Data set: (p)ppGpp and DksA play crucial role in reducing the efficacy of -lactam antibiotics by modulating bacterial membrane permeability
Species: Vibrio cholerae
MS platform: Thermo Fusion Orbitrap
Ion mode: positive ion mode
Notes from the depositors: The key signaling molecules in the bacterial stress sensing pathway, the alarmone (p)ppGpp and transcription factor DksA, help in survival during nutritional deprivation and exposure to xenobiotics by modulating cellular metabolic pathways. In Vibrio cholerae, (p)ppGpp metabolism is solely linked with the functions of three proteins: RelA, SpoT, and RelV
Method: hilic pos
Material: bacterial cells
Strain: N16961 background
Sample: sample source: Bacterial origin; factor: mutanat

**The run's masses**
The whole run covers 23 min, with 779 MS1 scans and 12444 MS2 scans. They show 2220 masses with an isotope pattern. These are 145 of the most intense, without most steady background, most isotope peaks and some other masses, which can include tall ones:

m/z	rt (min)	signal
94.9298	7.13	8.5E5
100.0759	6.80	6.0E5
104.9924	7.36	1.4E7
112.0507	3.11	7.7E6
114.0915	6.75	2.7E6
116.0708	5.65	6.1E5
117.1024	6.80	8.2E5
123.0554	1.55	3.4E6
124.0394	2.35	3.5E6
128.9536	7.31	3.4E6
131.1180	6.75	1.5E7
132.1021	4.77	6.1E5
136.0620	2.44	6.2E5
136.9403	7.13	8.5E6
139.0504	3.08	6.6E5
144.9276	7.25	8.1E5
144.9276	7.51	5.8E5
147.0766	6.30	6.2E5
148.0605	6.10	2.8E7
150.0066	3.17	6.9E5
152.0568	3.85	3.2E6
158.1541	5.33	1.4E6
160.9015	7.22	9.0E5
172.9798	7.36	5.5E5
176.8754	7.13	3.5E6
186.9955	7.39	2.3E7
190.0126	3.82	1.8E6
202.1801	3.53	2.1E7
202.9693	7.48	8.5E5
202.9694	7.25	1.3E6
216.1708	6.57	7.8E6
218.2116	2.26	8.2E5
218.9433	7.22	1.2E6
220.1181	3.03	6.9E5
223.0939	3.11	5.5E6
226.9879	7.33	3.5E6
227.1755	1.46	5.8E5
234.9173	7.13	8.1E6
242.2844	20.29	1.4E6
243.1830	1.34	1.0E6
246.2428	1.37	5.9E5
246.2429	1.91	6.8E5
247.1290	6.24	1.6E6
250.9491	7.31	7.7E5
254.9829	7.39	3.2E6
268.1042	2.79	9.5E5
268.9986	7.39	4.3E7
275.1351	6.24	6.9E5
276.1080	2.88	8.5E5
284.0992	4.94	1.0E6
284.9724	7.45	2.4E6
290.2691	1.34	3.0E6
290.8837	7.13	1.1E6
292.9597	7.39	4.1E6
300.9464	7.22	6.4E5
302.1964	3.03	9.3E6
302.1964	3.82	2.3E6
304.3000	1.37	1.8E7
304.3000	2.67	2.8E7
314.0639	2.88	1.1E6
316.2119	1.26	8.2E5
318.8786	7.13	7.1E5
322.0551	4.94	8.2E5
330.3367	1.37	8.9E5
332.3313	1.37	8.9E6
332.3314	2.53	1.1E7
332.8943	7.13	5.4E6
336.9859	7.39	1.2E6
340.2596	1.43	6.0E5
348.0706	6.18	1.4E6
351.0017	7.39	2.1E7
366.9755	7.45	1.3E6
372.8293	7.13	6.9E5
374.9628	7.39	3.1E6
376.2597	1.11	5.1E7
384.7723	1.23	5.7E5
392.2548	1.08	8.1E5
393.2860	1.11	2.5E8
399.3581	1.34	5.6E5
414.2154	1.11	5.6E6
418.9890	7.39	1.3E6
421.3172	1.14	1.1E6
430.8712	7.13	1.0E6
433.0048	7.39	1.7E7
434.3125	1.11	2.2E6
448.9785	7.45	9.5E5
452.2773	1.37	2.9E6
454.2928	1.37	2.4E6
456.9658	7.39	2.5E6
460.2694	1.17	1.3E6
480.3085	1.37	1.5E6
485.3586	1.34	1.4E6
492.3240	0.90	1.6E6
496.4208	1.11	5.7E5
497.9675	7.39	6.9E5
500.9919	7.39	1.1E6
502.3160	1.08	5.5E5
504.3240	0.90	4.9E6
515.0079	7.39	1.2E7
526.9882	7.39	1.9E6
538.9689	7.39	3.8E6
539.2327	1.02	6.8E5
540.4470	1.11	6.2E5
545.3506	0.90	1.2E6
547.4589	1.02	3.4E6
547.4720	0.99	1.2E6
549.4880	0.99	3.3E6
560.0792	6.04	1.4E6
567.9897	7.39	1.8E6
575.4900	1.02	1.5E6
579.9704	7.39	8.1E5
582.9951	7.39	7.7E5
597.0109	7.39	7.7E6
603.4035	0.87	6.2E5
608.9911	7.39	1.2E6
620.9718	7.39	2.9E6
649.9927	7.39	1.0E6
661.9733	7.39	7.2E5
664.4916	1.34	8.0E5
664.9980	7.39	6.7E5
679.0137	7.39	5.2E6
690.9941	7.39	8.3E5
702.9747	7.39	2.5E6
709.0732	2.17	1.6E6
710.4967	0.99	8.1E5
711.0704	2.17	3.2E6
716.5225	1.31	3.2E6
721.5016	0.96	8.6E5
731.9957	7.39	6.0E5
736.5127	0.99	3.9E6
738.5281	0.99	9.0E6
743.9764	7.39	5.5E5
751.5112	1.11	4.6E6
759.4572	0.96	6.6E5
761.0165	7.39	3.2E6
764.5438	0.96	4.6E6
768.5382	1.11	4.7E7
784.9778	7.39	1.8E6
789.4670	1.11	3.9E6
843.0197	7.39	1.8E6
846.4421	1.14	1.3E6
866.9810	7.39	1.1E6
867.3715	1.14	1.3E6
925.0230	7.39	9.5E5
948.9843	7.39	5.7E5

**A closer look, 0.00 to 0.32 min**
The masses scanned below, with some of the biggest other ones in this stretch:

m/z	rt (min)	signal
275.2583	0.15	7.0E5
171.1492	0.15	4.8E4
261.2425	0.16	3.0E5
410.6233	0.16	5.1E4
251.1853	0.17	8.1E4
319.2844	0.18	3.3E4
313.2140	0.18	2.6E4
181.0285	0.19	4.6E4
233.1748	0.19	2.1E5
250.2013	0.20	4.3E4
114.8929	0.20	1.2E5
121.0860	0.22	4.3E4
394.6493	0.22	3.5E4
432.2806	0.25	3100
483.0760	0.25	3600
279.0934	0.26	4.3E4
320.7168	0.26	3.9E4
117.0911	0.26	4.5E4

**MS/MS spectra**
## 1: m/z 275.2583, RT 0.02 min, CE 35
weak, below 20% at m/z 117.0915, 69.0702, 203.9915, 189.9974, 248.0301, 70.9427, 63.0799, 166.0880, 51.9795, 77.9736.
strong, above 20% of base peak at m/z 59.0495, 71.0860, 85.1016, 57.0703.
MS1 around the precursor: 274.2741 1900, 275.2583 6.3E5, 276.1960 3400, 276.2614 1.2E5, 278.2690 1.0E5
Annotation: Likely formula C16H34O3 ([M+H]+, ion C16H35O3+).
Annotated peaks: m/z 57.0703 C4H9+; m/z 59.0495 C3H7O+; m/z 69.0702 C5H9+; m/z 71.0860 C5H11+; m/z 85.1016 C6H13+ (C10H22O3 lost); m/z 117.0915 C6H13O2+ (C10H22O lost)
Ranked candidates for C16H34O3 [M+H]+: 1-(1-decoxypropan-2-yloxy)propan-2-ol, CCCCCCCCCCOCC(C)OCC(C)O: 0.11; CC(C)CCCC(C)CCOCC(C)OCC(C)O (in silico): 0.08; something else: 0.81

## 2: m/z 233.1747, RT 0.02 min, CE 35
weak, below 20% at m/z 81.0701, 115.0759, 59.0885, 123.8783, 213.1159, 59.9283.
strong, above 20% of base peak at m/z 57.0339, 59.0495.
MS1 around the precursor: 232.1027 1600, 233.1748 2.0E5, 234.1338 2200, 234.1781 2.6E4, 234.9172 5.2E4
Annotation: Composition C12H25O4+; not identified further.
Annotated peaks: m/z 57.0339 C3H5O+ (C9H20O3 lost); m/z 59.0495 C3H7O+ (C9H18O3 lost); m/z 81.0701 C6H9+; m/z 115.0759 C6H11O2+ (C6H14O2 lost)
Ranked candidates: C=CCOCC(C)OCC(C)OCC(C)O as [M+H]+: 0.05; Tetrapropylene glycol, CC(O)COC(C)COC(C)COC(C)CO as [M+H-H2O]+: 0.05; something else: 0.90

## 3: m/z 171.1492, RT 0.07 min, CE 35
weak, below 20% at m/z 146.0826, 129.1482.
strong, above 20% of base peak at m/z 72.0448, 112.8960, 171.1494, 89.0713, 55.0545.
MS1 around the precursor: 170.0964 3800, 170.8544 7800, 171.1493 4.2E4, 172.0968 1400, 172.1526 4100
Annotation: [M+H]+ of C9H18N2O; best candidate, uncertain: 3-Cyclohexyl-1,1-dimethylurea, CN(C)C(=O)NC1CCCCC1.
Annotated peaks: m/z 55.0545 C4H7+ (C5H12N2O lost); m/z 72.0448 C3H6NO+ (C6H13N lost); m/z 89.0713 C3H9N2O+ (C6H10 lost); m/z 171.1494 C9H19N2O+ precursor
Ranked candidates for C9H18N2O [M+H]+: 3-Cyclohexyl-1,1-dimethylurea, CN(C)C(=O)NC1CCCCC1: 0.58; N,N,4,4,6-pentamethyl-5,6-dihydro-1,3-oxazin-2-amine, CC1CC(C)(C)N=C(N(C)C)O1: 0.05; something else: 0.37

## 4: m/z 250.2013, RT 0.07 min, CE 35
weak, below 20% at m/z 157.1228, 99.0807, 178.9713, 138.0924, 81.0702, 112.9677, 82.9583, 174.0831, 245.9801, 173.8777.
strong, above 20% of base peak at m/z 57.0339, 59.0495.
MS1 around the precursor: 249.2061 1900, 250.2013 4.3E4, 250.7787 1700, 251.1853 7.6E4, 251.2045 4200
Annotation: Tentative composition C12H28NO4+.
Annotated peaks: m/z 57.0339 C3H5O+; m/z 59.0495 C3H7O+ (C9H21NO3 lost); m/z 81.0702 C6H9+; m/z 99.0807 C6H11O+; m/z 157.1228 C9H17O2+
Ranked candidates for C12H24O4 [M+NH4]+: C=CCOCC(C)OCC(C)OCC(C)O: 0.31; 2-[2-(2-prop-2-enoxypropoxy)propoxy]propan-1-ol, C=CCOC(C)COC(C)COC(C)CO: 0.05; something else: 0.64

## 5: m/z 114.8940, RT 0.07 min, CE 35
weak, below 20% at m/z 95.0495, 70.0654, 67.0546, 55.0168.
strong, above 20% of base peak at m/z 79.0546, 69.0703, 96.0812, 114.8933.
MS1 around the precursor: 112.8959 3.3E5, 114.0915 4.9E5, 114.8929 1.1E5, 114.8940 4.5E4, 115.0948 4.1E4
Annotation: No formula scored well. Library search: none.

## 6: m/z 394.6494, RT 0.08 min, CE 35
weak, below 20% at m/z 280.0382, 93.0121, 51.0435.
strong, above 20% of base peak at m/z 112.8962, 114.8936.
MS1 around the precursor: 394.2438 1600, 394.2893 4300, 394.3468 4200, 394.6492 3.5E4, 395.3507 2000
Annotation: Likely inorganic or metal-containing ion.

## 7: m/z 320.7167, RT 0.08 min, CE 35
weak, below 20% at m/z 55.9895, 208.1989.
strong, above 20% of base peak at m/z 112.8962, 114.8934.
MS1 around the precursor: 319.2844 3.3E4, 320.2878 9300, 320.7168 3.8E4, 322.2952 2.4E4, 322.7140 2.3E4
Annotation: Likely inorganic or metal-containing ion. A better scan would help confirm this.

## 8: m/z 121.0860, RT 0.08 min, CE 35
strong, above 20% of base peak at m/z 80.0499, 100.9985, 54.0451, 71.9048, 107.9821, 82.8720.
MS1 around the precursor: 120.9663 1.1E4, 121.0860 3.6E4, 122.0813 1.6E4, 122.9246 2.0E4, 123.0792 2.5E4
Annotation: Tentative composition C5H13O3+. Much of the strong signal is not assigned to this ion.

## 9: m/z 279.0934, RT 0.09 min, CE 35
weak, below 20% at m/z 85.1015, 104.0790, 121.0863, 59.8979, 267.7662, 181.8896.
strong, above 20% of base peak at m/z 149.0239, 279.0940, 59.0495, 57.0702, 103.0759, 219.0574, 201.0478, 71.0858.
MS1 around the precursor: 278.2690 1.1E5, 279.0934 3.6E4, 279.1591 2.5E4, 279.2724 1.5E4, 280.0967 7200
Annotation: Tentative composition C18H16OP+. The spectrum may be mixed.

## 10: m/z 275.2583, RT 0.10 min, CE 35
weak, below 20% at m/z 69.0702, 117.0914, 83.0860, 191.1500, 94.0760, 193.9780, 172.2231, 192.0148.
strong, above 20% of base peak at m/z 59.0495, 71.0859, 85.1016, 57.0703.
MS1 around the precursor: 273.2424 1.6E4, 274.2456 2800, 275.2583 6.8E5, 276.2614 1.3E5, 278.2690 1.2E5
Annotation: Likely formula C16H34O3 ([M+H]+, ion C16H35O3+).
Annotated peaks: m/z 57.0703 C4H9+; m/z 59.0495 C3H7O+; m/z 69.0702 C5H9+; m/z 71.0859 C5H11+; m/z 85.1016 C6H13+ (C10H22O3 lost); m/z 117.0914 C6H13O2+ (C10H22O lost)
Ranked candidates for C16H34O3 [M+H]+: 1-(1-decoxypropan-2-yloxy)propan-2-ol, CCCCCCCCCCOCC(C)OCC(C)O: 0.11; CC(C)CCCC(C)CCOCC(C)OCC(C)O (in silico): 0.08; something else: 0.81

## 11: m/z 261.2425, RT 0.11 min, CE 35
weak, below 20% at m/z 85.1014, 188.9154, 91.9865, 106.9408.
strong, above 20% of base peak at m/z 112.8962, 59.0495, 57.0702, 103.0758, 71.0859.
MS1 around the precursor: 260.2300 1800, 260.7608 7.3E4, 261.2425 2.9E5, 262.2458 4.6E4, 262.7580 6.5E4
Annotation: Likely formula C15H32O3 ([M+H]+, ion C15H33O3+).
Annotated peaks: m/z 57.0702 C4H9+; m/z 59.0495 C3H7O+; m/z 71.0859 C5H11+ (C10H22O3 lost); m/z 85.1014 C6H13+ (C9H20O3 lost); m/z 103.0758 C5H11O2+ (C10H22O lost)
Ranked candidates for C15H32O3 [M+H]+: 1-[2-(2-methoxyethoxy)ethoxy]decane, CCCCCCCCCCOCCOCCOC: 0.45; something else: 0.55

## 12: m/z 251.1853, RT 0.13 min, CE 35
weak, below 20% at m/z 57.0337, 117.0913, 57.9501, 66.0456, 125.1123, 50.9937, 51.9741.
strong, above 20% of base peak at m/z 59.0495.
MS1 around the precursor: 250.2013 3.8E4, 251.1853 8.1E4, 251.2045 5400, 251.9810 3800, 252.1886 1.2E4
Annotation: [M+H]+ of C12H26O5; a weak lead is Tetrapropylene glycol, CC(O)COC(C)COC(C)COC(C)CO or something close to it. Class: Organooxygen compounds.
Annotated peaks: m/z 57.0337 C3H5O+; m/z 59.0495 C3H7O+ (C9H20O4 lost); m/z 117.0913 C6H13O2+ (C6H14O3 lost)
Ranked candidates for C12H26O5 [M+H]+: Tetrapropylene glycol, CC(O)COC(C)COC(C)COC(C)CO: 0.32; CC(O)COCC(C)OC(C)COCC(C)O: 0.07; 1-[2-[2-(2-hydroxypropoxy)propoxy]propoxy]propan-2-ol, CC(O)COCC(C)OCC(C)OCC(C)O: 0.06; 3-[3-[3-(3-hydroxypropoxy)propoxy]propoxy]propan-1-ol, OCCCOCCCOCCCOCCCO: 0.04; something else: 0.51

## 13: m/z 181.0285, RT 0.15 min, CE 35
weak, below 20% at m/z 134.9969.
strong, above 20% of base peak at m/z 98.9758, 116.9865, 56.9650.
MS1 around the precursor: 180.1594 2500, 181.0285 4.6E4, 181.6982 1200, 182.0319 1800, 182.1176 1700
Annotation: Likely inorganic or metal-containing ion.

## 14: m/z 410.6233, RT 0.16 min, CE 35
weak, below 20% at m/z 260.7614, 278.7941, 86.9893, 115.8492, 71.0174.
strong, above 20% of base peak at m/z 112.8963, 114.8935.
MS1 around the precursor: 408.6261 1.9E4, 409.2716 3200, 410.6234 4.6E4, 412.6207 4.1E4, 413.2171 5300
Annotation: Likely inorganic or metal-containing ion. A better scan would help confirm this.

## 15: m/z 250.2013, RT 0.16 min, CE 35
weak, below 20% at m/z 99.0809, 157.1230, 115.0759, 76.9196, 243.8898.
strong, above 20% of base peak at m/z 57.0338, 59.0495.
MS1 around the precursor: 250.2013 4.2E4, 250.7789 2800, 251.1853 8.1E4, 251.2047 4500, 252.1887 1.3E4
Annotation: Tentative composition C12H28NO4+.
Annotated peaks: m/z 57.0338 C3H5O+; m/z 59.0495 C3H7O+ (C9H21NO3 lost); m/z 99.0809 C6H11O+; m/z 115.0759 C6H11O2+; m/z 157.1230 C9H17O2+

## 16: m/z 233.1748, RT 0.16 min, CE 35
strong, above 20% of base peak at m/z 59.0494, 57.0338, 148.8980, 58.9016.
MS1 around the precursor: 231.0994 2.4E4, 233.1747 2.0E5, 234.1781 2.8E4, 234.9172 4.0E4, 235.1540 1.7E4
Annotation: Composition C12H25O4+; not identified further.
Annotated peaks: m/z 57.0338 C3H5O+ (C9H20O3 lost); m/z 59.0494 C3H7O+ (C9H18O3 lost)

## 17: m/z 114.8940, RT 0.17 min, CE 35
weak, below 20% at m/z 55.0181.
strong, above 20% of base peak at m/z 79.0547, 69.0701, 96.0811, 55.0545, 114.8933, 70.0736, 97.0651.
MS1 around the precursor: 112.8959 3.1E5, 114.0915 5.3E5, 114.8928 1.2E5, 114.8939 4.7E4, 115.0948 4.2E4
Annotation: No formula scored well. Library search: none.

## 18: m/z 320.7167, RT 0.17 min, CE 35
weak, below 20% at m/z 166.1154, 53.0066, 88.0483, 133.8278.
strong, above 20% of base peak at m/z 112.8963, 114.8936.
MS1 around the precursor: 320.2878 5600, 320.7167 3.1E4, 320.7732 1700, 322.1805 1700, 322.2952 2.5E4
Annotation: Likely inorganic or metal-containing ion. A better scan would help confirm this.

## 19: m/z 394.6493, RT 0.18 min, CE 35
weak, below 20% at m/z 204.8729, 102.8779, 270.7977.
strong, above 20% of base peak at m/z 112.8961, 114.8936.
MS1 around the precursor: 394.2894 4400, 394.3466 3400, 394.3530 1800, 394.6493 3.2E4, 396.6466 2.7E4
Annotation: Likely inorganic or metal-containing ion.

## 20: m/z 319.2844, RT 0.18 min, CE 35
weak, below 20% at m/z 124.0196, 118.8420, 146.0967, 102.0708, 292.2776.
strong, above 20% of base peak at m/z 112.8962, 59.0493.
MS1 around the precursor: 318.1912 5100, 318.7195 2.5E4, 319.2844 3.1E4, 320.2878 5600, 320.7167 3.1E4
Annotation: No formula scored well. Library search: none. The spectrum may be mixed.

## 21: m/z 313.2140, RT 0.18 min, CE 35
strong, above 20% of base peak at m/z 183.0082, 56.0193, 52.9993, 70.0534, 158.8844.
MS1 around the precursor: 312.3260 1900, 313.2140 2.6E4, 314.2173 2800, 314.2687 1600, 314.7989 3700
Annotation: Composition C16H34KO3+; not identified further. Another ion of the same compound would help confirm this. Much of the strong signal is not assigned to this ion.

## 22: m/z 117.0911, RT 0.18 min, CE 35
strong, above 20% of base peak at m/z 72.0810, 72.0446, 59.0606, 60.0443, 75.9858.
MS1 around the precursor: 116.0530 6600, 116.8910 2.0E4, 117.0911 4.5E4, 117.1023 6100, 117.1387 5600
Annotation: Tentative composition C6H13O2+. May be an in-source fragment. Much of the strong signal is not assigned to this ion.

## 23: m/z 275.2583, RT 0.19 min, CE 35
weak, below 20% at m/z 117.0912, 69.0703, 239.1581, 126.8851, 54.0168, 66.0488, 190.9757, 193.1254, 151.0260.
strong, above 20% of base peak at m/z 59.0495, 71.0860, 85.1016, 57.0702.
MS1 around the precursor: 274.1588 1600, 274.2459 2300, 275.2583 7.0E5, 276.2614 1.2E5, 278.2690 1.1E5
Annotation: Likely formula C16H34O3 ([M+H]+, ion C16H35O3+).
Annotated peaks: m/z 57.0702 C4H9+; m/z 59.0495 C3H7O+; m/z 69.0703 C5H9+; m/z 71.0860 C5H11+; m/z 85.1016 C6H13+ (C10H22O3 lost); m/z 117.0912 C6H13O2+ (C10H22O lost)
Ranked candidates for C16H34O3 [M+H]+: 1-(1-decoxypropan-2-yloxy)propan-2-ol, CCCCCCCCCCOCC(C)OCC(C)O: 0.11; CC(C)CCCC(C)CCOCC(C)OCC(C)O (in silico): 0.08; something else: 0.81

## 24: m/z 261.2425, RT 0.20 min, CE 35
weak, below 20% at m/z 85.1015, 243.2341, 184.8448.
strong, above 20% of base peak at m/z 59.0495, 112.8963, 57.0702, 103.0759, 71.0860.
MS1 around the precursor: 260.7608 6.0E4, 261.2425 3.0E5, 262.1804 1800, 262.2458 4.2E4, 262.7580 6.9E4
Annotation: Likely formula C15H32O3 ([M+H]+, ion C15H33O3+). Class: Organooxygen compounds.
Annotated peaks: m/z 57.0702 C4H9+; m/z 59.0495 C3H7O+; m/z 71.0860 C5H11+ (C10H22O3 lost); m/z 85.1015 C6H13+ (C9H20O3 lost); m/z 103.0759 C5H11O2+ (C10H22O lost)
Ranked candidates for C15H32O3 [M+H]+: 1-[2-(2-methoxyethoxy)ethoxy]decane, CCCCCCCCCCOCCOCCOC: 0.45; something else: 0.55

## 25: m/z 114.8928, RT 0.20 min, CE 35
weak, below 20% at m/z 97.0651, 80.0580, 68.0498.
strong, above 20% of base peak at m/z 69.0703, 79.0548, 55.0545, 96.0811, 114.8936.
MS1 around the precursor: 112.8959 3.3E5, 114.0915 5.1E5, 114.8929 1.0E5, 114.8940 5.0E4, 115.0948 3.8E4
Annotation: No formula scored well. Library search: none.

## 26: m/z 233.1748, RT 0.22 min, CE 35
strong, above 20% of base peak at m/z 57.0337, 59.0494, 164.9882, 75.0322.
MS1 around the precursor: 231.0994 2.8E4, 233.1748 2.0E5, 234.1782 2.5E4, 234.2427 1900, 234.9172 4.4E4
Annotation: Composition C12H25O4+; not identified further.
Annotated peaks: m/z 57.0337 C3H5O+ (C9H20O3 lost); m/z 59.0494 C3H7O+ (C9H18O3 lost)

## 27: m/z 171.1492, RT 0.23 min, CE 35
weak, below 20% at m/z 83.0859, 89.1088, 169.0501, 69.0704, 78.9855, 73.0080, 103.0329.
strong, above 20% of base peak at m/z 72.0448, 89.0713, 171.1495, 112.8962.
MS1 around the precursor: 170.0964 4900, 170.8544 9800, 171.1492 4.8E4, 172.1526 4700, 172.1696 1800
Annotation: Likely formula C9H18N2O ([M+H]+, ion C9H19N2O+).
Annotated peaks: m/z 69.0704 C5H9+ (C4H10N2O lost); m/z 72.0448 C3H6NO+ (C6H13N lost); m/z 83.0859 C6H11+ (C3H8N2O lost); m/z 89.0713 C3H9N2O+ (C6H10 lost); m/z 171.1495 C9H19N2O+ precursor
Ranked candidates for C9H18N2O [M+H]+: 3-Cyclohexyl-1,1-dimethylurea, CN(C)C(=O)NC1CCCCC1: 0.21; something else: 0.79

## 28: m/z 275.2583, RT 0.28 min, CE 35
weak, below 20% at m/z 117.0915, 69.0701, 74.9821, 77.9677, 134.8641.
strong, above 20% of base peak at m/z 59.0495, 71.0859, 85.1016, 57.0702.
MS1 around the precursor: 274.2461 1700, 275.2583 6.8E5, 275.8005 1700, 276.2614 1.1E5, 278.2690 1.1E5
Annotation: Likely formula C16H34O3 ([M+H]+, ion C16H35O3+).
Annotated peaks: m/z 57.0702 C4H9+; m/z 59.0495 C3H7O+; m/z 69.0701 C5H9+; m/z 71.0859 C5H11+; m/z 85.1016 C6H13+ (C10H22O3 lost); m/z 117.0915 C6H13O2+ (C10H22O lost)
Ranked candidates for C16H34O3 [M+H]+: 1-(1-decoxypropan-2-yloxy)propan-2-ol, CCCCCCCCCCOCC(C)OCC(C)O: 0.11; CC(C)CCCC(C)CCOCC(C)OCC(C)O (in silico): 0.08; something else: 0.81

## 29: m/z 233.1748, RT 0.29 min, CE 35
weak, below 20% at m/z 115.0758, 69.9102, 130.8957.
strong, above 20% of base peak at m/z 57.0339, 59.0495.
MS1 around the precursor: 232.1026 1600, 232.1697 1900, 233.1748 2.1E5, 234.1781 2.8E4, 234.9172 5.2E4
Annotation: Likely formula C12H24O4 ([M+H]+, ion C12H25O4+).
Annotated peaks: m/z 57.0339 C3H5O+ (C9H20O3 lost); m/z 59.0495 C3H7O+ (C9H18O3 lost); m/z 115.0758 C6H11O2+ (C6H14O2 lost)

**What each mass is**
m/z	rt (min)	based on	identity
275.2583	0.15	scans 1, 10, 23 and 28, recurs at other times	probably C16H34O3 [M+H]+ (perhaps background, or a peak's tail)
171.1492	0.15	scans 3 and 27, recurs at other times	tentatively 3-Cyclohexyl-1,1-dimethylurea, C9H18N2O [M+H]+ (perhaps background, or a peak's tail)
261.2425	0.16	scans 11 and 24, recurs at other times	probably C15H32O3 [M+H]+ (perhaps background, or a peak's tail)
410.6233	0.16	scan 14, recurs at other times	probably an inorganic or metal-containing ion (perhaps background, or a peak's tail)
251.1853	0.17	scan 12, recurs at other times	tentatively Tetrapropylene glycol or an isomer, C12H26O5 [M+H]+, usually a lab contaminant (perhaps background, or a peak's tail)
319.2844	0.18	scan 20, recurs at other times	unassigned (perhaps background, or a peak's tail)
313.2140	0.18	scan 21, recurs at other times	probably C16H34KO3+ (the spectrum may be mixed) (perhaps background, or a peak's tail)
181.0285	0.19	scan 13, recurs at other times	probably an inorganic or metal-containing ion (perhaps background, or a peak's tail)
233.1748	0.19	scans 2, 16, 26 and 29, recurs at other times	probably C12H24O4 [M+H]+ (perhaps background, or a peak's tail)
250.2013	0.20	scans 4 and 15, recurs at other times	tentatively C12H28NO4+ (perhaps background, or a peak's tail)
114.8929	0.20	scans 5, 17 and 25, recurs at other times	unassigned (perhaps background, or a peak's tail)
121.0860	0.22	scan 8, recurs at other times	tentatively C5H13O3+ (the spectrum may be mixed) (perhaps background, or a peak's tail)
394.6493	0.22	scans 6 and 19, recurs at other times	probably an inorganic or metal-containing ion (perhaps background, or a peak's tail)
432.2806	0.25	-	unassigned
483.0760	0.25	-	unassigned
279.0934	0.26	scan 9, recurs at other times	tentatively C18H16OP+ (the spectrum may be mixed) (perhaps background, or a peak's tail)
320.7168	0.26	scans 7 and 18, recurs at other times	probably an inorganic or metal-containing ion (perhaps background, or a peak's tail)
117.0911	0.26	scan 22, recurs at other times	tentatively C6H13O2+ (the spectrum may be mixed) (perhaps background, or a peak's tail)